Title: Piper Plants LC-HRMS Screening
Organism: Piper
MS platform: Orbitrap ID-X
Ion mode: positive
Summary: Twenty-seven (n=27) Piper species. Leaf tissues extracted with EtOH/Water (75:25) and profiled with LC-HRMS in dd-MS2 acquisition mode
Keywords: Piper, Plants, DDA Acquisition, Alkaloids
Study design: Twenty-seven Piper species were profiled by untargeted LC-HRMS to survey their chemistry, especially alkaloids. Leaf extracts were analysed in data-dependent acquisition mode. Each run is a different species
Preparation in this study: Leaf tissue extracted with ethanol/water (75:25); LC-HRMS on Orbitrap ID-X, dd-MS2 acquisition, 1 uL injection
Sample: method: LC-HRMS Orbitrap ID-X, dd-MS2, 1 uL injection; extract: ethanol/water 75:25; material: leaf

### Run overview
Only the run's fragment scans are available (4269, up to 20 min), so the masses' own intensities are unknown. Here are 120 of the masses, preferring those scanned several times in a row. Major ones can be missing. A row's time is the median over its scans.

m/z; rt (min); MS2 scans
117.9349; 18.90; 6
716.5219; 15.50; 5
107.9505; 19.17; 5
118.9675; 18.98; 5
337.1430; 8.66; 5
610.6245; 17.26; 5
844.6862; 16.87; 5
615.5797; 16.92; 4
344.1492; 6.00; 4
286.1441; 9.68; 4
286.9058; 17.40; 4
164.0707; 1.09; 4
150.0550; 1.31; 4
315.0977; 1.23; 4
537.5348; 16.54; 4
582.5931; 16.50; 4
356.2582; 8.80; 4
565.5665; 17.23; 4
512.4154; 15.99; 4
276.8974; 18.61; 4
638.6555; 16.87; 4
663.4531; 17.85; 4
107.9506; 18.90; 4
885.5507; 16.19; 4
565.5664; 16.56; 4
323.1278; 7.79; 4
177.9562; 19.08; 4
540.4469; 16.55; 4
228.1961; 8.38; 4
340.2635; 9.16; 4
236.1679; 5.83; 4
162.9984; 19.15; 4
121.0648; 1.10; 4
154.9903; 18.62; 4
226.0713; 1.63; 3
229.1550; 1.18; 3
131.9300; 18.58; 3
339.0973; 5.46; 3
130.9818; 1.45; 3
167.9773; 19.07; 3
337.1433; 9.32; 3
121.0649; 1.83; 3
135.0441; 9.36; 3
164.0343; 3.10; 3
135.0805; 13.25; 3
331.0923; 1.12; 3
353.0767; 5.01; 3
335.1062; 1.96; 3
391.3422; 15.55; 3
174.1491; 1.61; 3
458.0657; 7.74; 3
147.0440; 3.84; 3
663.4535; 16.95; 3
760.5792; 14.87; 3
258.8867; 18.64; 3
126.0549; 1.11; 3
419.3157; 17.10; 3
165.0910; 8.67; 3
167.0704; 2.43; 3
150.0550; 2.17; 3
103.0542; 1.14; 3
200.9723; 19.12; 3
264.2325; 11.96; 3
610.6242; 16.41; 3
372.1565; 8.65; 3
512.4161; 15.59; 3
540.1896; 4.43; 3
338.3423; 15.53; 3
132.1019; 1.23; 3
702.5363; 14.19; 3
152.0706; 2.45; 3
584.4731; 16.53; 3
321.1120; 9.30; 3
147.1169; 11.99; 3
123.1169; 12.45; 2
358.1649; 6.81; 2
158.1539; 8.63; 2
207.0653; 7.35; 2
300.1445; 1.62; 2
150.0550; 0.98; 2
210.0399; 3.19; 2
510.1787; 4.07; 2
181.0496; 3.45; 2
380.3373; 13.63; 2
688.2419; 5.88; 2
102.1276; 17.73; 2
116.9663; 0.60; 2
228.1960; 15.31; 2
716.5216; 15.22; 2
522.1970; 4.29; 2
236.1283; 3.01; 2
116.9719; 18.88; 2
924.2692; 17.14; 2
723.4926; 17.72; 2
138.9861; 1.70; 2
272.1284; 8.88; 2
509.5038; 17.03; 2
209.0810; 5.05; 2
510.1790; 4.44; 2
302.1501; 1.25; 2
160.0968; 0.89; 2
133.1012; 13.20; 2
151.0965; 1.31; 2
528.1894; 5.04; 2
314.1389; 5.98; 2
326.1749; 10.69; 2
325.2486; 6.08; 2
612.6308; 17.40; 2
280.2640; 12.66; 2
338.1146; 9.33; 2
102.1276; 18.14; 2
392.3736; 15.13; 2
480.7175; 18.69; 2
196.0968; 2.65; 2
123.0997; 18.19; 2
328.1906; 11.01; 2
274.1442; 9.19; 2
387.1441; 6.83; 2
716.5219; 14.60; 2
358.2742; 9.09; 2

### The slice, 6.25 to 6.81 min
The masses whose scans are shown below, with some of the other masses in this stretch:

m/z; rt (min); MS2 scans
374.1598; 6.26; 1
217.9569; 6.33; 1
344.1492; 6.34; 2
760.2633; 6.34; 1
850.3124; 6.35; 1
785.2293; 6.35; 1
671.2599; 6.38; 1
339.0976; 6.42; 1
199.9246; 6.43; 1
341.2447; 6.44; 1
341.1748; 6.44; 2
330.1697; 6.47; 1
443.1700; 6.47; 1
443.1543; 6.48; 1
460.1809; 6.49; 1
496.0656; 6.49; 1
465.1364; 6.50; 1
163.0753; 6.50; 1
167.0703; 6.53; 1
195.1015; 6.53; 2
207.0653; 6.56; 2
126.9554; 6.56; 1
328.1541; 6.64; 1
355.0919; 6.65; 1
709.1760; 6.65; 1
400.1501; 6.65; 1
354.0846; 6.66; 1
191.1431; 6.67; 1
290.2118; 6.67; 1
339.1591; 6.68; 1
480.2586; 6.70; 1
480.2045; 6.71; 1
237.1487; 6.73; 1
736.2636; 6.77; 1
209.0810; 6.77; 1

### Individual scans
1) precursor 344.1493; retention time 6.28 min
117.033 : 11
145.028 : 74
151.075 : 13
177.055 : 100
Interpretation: n-feruloyl-3-methoxytyramine, C19H21NO5, [M+H]+, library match (level 2). SMILES COc1cc(C=CC(O)=NCCc2ccc(O)c(OC)c2)ccc1O.
Annotated peaks: 117.033 = C8H5O+ | 145.028 = C9H5O2+ | 151.075 = C9H11O2+ | 177.055 = C10H9O3+

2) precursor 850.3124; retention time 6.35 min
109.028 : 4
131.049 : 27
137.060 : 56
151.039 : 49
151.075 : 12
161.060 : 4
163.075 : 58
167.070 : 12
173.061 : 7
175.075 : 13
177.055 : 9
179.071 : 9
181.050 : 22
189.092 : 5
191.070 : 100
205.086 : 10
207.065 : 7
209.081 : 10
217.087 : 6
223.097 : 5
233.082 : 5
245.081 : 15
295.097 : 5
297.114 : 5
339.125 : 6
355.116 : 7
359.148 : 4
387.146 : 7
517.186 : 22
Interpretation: Ion C40H52NO19+, likely [M+NH4]+ of C40H48O19; structure open.
Annotated peaks: 109.028 = C6H5O2+ | 131.049 = C9H7O+ | 137.060 = C8H9O2+ | 151.039 = C8H7O3+ | 151.075 = C9H11O2+ | 161.060 = C10H9O2+ | 163.075 = C10H11O2+ | 167.070 = C9H11O3+ | 175.075 = C11H11O2+ | 177.055 = C10H9O3+ | 181.050 = C9H9O4+ | 191.070 = C11H11O3+ | 205.086 = C12H13O3+ | 207.065 = C11H11O4+ | 209.081 = C11H13O4+ | 245.081 = C14H13O4+ | 295.097 = C18H15O4+ | 355.116 = C20H19O6+ | 359.148 = C20H23O6+ | 517.186 = C30H29O8+

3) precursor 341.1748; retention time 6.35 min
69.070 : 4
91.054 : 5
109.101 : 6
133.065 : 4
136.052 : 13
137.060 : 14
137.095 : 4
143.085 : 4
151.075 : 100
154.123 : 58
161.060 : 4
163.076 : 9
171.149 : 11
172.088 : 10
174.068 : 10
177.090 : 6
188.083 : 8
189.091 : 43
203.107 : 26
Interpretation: The ion is C21H25O4+.
Annotated peaks: 69.070 = C5H9+ | 91.054 = C7H7+ | 109.101 = C8H13+ | 133.065 = C9H9O+ | 136.052 = C8H8O2+• | 137.060 = C8H9O2+ | 137.095 = C9H13O+ | 143.085 = C11H11+ | 151.075 = C9H11O2+ | 161.060 = C10H9O2+ | 163.076 = C10H11O2+ | 172.088 = C12H12O+• | 177.090 = C11H13O2+ | 189.091 = C12H13O2+ | 203.107 = C13H15O2+

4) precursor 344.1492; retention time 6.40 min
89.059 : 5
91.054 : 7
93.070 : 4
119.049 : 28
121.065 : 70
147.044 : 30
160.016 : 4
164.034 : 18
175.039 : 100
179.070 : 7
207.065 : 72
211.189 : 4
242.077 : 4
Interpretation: Neutral formula C19H21NO5 ([M+H]+); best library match N-trans-Sinapoyltyramine, SMILES COc1cc(C=CC(=O)NCCc2ccc(O)cc2)cc(OC)c1O. Isomers are not excluded.
Annotated peaks: 91.054 = C7H7+ benzyl/tropylium | 93.070 = C7H9+ | 119.049 = C8H7O+ | 121.065 = C8H9O+ (*CCc1ccc(O)cc1) | 147.044 = C9H7O2+ coumaroyl acylium | 175.039 = C10H7O3+ | 179.070 = C10H11O3+ (*C=Cc1cc(OC)c(O)c(OC)c1) | 207.065 = C11H11O4+ (*C(=O)C=Cc1cc(OC)c(O)c(OC)c1)

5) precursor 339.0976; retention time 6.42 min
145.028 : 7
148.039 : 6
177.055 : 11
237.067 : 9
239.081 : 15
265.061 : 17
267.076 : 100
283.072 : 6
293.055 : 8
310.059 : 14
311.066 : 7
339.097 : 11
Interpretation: Best ion formula, uncertain: C18H15N2O5+.
Annotated peaks: 145.028 = C9H5O2+ | 148.039 = C8H6NO2+ | 177.055 = C10H9O3+ | 239.081 = C14H11N2O2+ | 265.061 = C15H9N2O3+ loss of C3H6O2 | 267.076 = C15H11N2O3+ loss of C3H4O2 | 283.072 = C15H11N2O4+ loss of C3H4O | 293.055 = C16H9N2O4+ loss of C2H6O | 310.059 = C16H10N2O5+• | 311.066 = C16H11N2O5+ loss of C2H4 | 339.097 = C18H15N2O5+ precursor

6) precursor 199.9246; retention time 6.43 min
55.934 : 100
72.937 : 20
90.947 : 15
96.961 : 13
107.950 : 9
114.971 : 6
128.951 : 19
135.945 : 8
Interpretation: Reads as inorganic or metal-containing ion.

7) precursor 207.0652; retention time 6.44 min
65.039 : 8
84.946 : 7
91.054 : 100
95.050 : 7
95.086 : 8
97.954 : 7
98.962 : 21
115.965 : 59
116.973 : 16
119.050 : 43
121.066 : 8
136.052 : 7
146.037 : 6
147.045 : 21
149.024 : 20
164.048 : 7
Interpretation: The ion is C11H11O4+.
Annotated peaks: 65.039 = C5H5+ | 91.054 = C7H7+ | 95.050 = C6H7O+ | 119.050 = C8H7O+ loss of C3H4O3

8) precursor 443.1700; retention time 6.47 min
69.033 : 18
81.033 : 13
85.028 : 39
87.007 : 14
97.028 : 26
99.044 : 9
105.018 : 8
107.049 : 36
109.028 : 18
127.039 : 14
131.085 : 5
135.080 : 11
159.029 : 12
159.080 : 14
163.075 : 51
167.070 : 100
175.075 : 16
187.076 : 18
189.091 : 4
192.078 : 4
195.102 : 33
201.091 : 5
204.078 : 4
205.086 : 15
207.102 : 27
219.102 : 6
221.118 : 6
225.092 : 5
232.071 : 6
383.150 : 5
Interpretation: Best ion formula, uncertain: C24H27O8+.
Annotated peaks: 69.033 = C4H5O+ | 81.033 = C5H5O+ | 85.028 = C4H5O2+ | 87.007 = C3H3O3+ | 97.028 = C5H5O2+ | 99.044 = C5H7O2+ | 105.018 = C3H5O4+ | 107.049 = C7H7O+ | 109.028 = C6H5O2+ | 127.039 = C6H7O3+ | 131.085 = C10H11+ | 135.080 = C9H11O+ | 159.029 = C6H7O5+ | 159.080 = C11H11O+ | 163.075 = C10H11O2+ | 167.070 = C9H11O3+ | 175.075 = C11H11O2+ | 187.076 = C12H11O2+ | 189.091 = C12H13O2+ | 195.102 = C11H15O3+ | 201.091 = C13H13O2+ | 205.086 = C12H13O3+ | 207.102 = C12H15O3+ | 219.102 = C13H15O3+

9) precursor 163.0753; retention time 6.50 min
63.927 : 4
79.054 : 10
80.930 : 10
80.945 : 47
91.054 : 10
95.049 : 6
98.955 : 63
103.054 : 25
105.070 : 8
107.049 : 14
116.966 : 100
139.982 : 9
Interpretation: The ion is C10H11O2+. May be an in-source fragment. Some main peaks are unassigned, so the spectrum may be mixed.

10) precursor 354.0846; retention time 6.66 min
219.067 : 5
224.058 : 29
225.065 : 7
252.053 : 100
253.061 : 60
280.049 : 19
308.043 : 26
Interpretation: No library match. Tentative formulas, best first: C14H17N3O6P+ 0.09.

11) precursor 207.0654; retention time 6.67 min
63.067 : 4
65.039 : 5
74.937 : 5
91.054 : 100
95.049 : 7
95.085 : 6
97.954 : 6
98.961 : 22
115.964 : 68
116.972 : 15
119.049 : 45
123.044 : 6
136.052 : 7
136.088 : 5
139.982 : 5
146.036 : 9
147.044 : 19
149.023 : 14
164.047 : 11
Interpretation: The ion is C11H11O4+.
Annotated peaks: 65.039 = C5H5+ | 91.054 = C7H7+ | 95.049 = C6H7O+ | 119.049 = C8H7O+ loss of C3H4O3 | 123.044 = C7H7O2+ loss of C4H4O2 | 147.044 = C9H7O2+ loss of C2H4O2 | 149.023 = C8H5O3+ loss of C3H6O | 164.047 = C9H8O3+•

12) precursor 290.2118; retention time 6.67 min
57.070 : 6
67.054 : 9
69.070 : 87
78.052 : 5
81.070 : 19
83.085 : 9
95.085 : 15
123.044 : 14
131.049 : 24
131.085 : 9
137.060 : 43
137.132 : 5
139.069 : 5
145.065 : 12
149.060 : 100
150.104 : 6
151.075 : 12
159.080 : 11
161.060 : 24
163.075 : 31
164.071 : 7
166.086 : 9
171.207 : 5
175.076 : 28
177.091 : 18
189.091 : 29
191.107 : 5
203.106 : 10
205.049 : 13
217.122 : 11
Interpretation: The ion is C18H28NO2+.
Annotated peaks: 57.070 = C4H9+ | 67.054 = C5H7+ | 69.070 = C5H9+ | 81.070 = C6H9+ | 83.085 = C6H11+ | 95.085 = C7H11+ | 123.044 = C7H7O2+ | 131.049 = C9H7O+ | 131.085 = C10H11+ | 137.060 = C8H9O2+ | 137.132 = C10H17+ | 145.065 = C10H9O+ | 149.060 = C9H9O2+ | 151.075 = C9H11O2+ | 159.080 = C11H11O+ | 161.060 = C10H9O2+ | 163.075 = C10H11O2+ | 164.071 = C9H10NO2+ | 166.086 = C9H12NO2+ | 175.076 = C11H11O2+ | 177.091 = C11H13O2+ | 189.091 = C12H13O2+ | 203.106 = C13H15O2+ loss of C5H13N | 217.122 = C14H17O2+ loss of C4H11N

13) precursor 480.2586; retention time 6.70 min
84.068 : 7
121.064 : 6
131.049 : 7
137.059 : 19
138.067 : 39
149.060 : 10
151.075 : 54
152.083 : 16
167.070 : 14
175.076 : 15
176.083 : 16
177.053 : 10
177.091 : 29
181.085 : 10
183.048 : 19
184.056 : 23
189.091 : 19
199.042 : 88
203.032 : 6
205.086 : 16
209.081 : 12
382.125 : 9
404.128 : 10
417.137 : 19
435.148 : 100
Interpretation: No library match. No formula scored well. By mass alone: 151.075 C9H11O2+, 121.064 C8H9O+.

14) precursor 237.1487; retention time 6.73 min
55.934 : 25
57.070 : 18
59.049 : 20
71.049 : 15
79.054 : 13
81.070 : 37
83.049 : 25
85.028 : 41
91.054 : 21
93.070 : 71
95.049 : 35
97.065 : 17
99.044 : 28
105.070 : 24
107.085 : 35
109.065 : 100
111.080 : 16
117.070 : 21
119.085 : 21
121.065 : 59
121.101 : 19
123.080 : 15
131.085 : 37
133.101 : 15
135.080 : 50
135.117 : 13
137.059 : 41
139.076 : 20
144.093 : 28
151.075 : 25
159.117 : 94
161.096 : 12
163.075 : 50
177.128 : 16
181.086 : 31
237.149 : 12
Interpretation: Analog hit: Jasmonic acid | CCC=CCC1C(=O)CCC1CC(=O)O | [M+H]+ | delta +26.0157 | +C2H2. Formula C14H20O3, [M+H]+. The scaffold is a hypothesis.
Annotated peaks: 57.070 = C4H9+ | 71.049 = C4H7O+ | 79.054 = C6H7+ | 81.070 = C6H9+ | 83.049 = C5H7O+ | 91.054 = C7H7+ | 93.070 = C7H9+ | 95.049 = C6H7O+ | 97.065 = C6H9O+ | 99.044 = C5H7O2+ | 105.070 = C8H9+ | 107.085 = C8H11+ | 109.065 = C7H9O+ | 111.080 = C7H11O+ | 117.070 = C9H9+ | 119.085 = C9H11+ | 121.065 = C8H9O+ | 121.101 = C9H13+ | 123.080 = C8H11O+ | 131.085 = C10H11+ | 133.101 = C10H13+ | 135.080 = C9H11O+ | 135.117 = C10H15+ | 137.059 = C8H9O2+ | 139.076 = C8H11O2+ loss of C6H10O | 151.075 = C9H11O2+ loss of C5H10O | 159.117 = C12H15+ loss of C2H6O3 | 163.075 = C10H11O2+ loss of C4H10O | 177.128 = C12H17O+ loss of C2H4O2 | 181.086 = C10H13O3+ loss of C4H8 | 237.149 = C14H21O3+ precursor

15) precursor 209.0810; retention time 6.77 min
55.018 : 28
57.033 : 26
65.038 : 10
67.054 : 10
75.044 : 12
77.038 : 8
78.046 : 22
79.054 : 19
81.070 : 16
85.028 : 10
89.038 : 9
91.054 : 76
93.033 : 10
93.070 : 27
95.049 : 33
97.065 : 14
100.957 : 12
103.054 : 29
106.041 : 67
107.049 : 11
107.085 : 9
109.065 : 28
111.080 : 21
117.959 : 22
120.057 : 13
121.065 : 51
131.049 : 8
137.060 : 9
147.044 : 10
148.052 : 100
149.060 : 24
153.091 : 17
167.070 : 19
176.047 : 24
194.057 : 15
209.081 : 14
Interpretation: The ion is C11H13O4+.
Annotated peaks: 55.018 = C3H3O+ | 57.033 = C3H5O+ | 65.038 = C5H5+ | 67.054 = C5H7+ | 75.044 = C3H7O2+ | 77.038 = C6H5+ | 78.046 = C6H6+• | 79.054 = C6H7+ | 81.070 = C6H9+ | 85.028 = C4H5O2+ | 89.038 = C7H5+ | 91.054 = C7H7+ | 93.033 = C6H5O+ | 93.070 = C7H9+ | 95.049 = C6H7O+ | 97.065 = C6H9O+ | 103.054 = C8H7+ | 106.041 = C7H6O+• | 107.049 = C7H7O+ | 107.085 = C8H11+ | 109.065 = C7H9O+ | 111.080 = C7H11O+ loss of C4H2O3 | 120.057 = C8H8O+• | 121.065 = C8H9O+ loss of C3H4O3 | 131.049 = C9H7O+ loss of C2H6O3 | 137.060 = C8H9O2+ loss of C3H4O2 | 147.044 = C9H7O2+ loss of C2H6O2 | 148.052 = C9H8O2+• | 149.060 = C9H9O2+ loss of C2H4O2 | 153.091 = C9H13O2+ loss of C2O2 | 167.070 = C9H11O3+ loss of C2H2O | 176.047 = C10H8O3+• | 194.057 = C10H10O4+• | 209.081 = C11H13O4+ precursor

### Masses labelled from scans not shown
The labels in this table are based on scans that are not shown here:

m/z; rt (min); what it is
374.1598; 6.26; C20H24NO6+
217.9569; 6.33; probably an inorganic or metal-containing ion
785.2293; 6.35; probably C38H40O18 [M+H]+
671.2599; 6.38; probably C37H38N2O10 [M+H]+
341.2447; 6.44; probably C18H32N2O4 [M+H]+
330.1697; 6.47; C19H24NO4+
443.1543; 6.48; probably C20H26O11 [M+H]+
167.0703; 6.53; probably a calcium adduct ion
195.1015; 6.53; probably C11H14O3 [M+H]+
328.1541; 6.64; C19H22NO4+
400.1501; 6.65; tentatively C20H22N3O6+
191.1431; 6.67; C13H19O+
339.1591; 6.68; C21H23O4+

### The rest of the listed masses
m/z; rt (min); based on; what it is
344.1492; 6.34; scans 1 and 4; putatively n-feruloyl-3-methoxytyramine, C19H21NO5 [M+H]+
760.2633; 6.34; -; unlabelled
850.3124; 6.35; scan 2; probably C40H48O19 [M+NH4]+
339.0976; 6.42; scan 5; tentatively C18H15N2O5+
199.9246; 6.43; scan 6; probably an inorganic or metal-containing ion
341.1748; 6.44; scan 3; C21H25O4+
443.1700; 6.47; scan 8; tentatively C24H27O8+
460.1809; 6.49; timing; probably [M+NH4]+ of the molecule that gives 443.1543 (C20H26O11)
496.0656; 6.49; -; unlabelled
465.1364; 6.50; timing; probably [M+Na]+ of the molecule that gives 443.1543 (C20H26O11)
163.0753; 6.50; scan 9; probably C10H11O2+ (the spectrum may be mixed)
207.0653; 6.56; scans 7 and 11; C11H11O4+
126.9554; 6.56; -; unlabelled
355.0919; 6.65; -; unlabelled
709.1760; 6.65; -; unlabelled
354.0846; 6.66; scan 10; unlabelled
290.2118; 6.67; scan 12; C18H28NO2+
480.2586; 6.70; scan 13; unlabelled
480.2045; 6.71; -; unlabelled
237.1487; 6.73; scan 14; probably C14H20O3 [M+H]+
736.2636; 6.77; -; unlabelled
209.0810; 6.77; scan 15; C11H13O4+

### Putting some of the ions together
- At 6.48 min, 3 masses probably come from one molecule, C20H26O11: 443.1543 [M+H]+, 465.1364 [M+Na]+ and 460.1809 [M+NH4]+.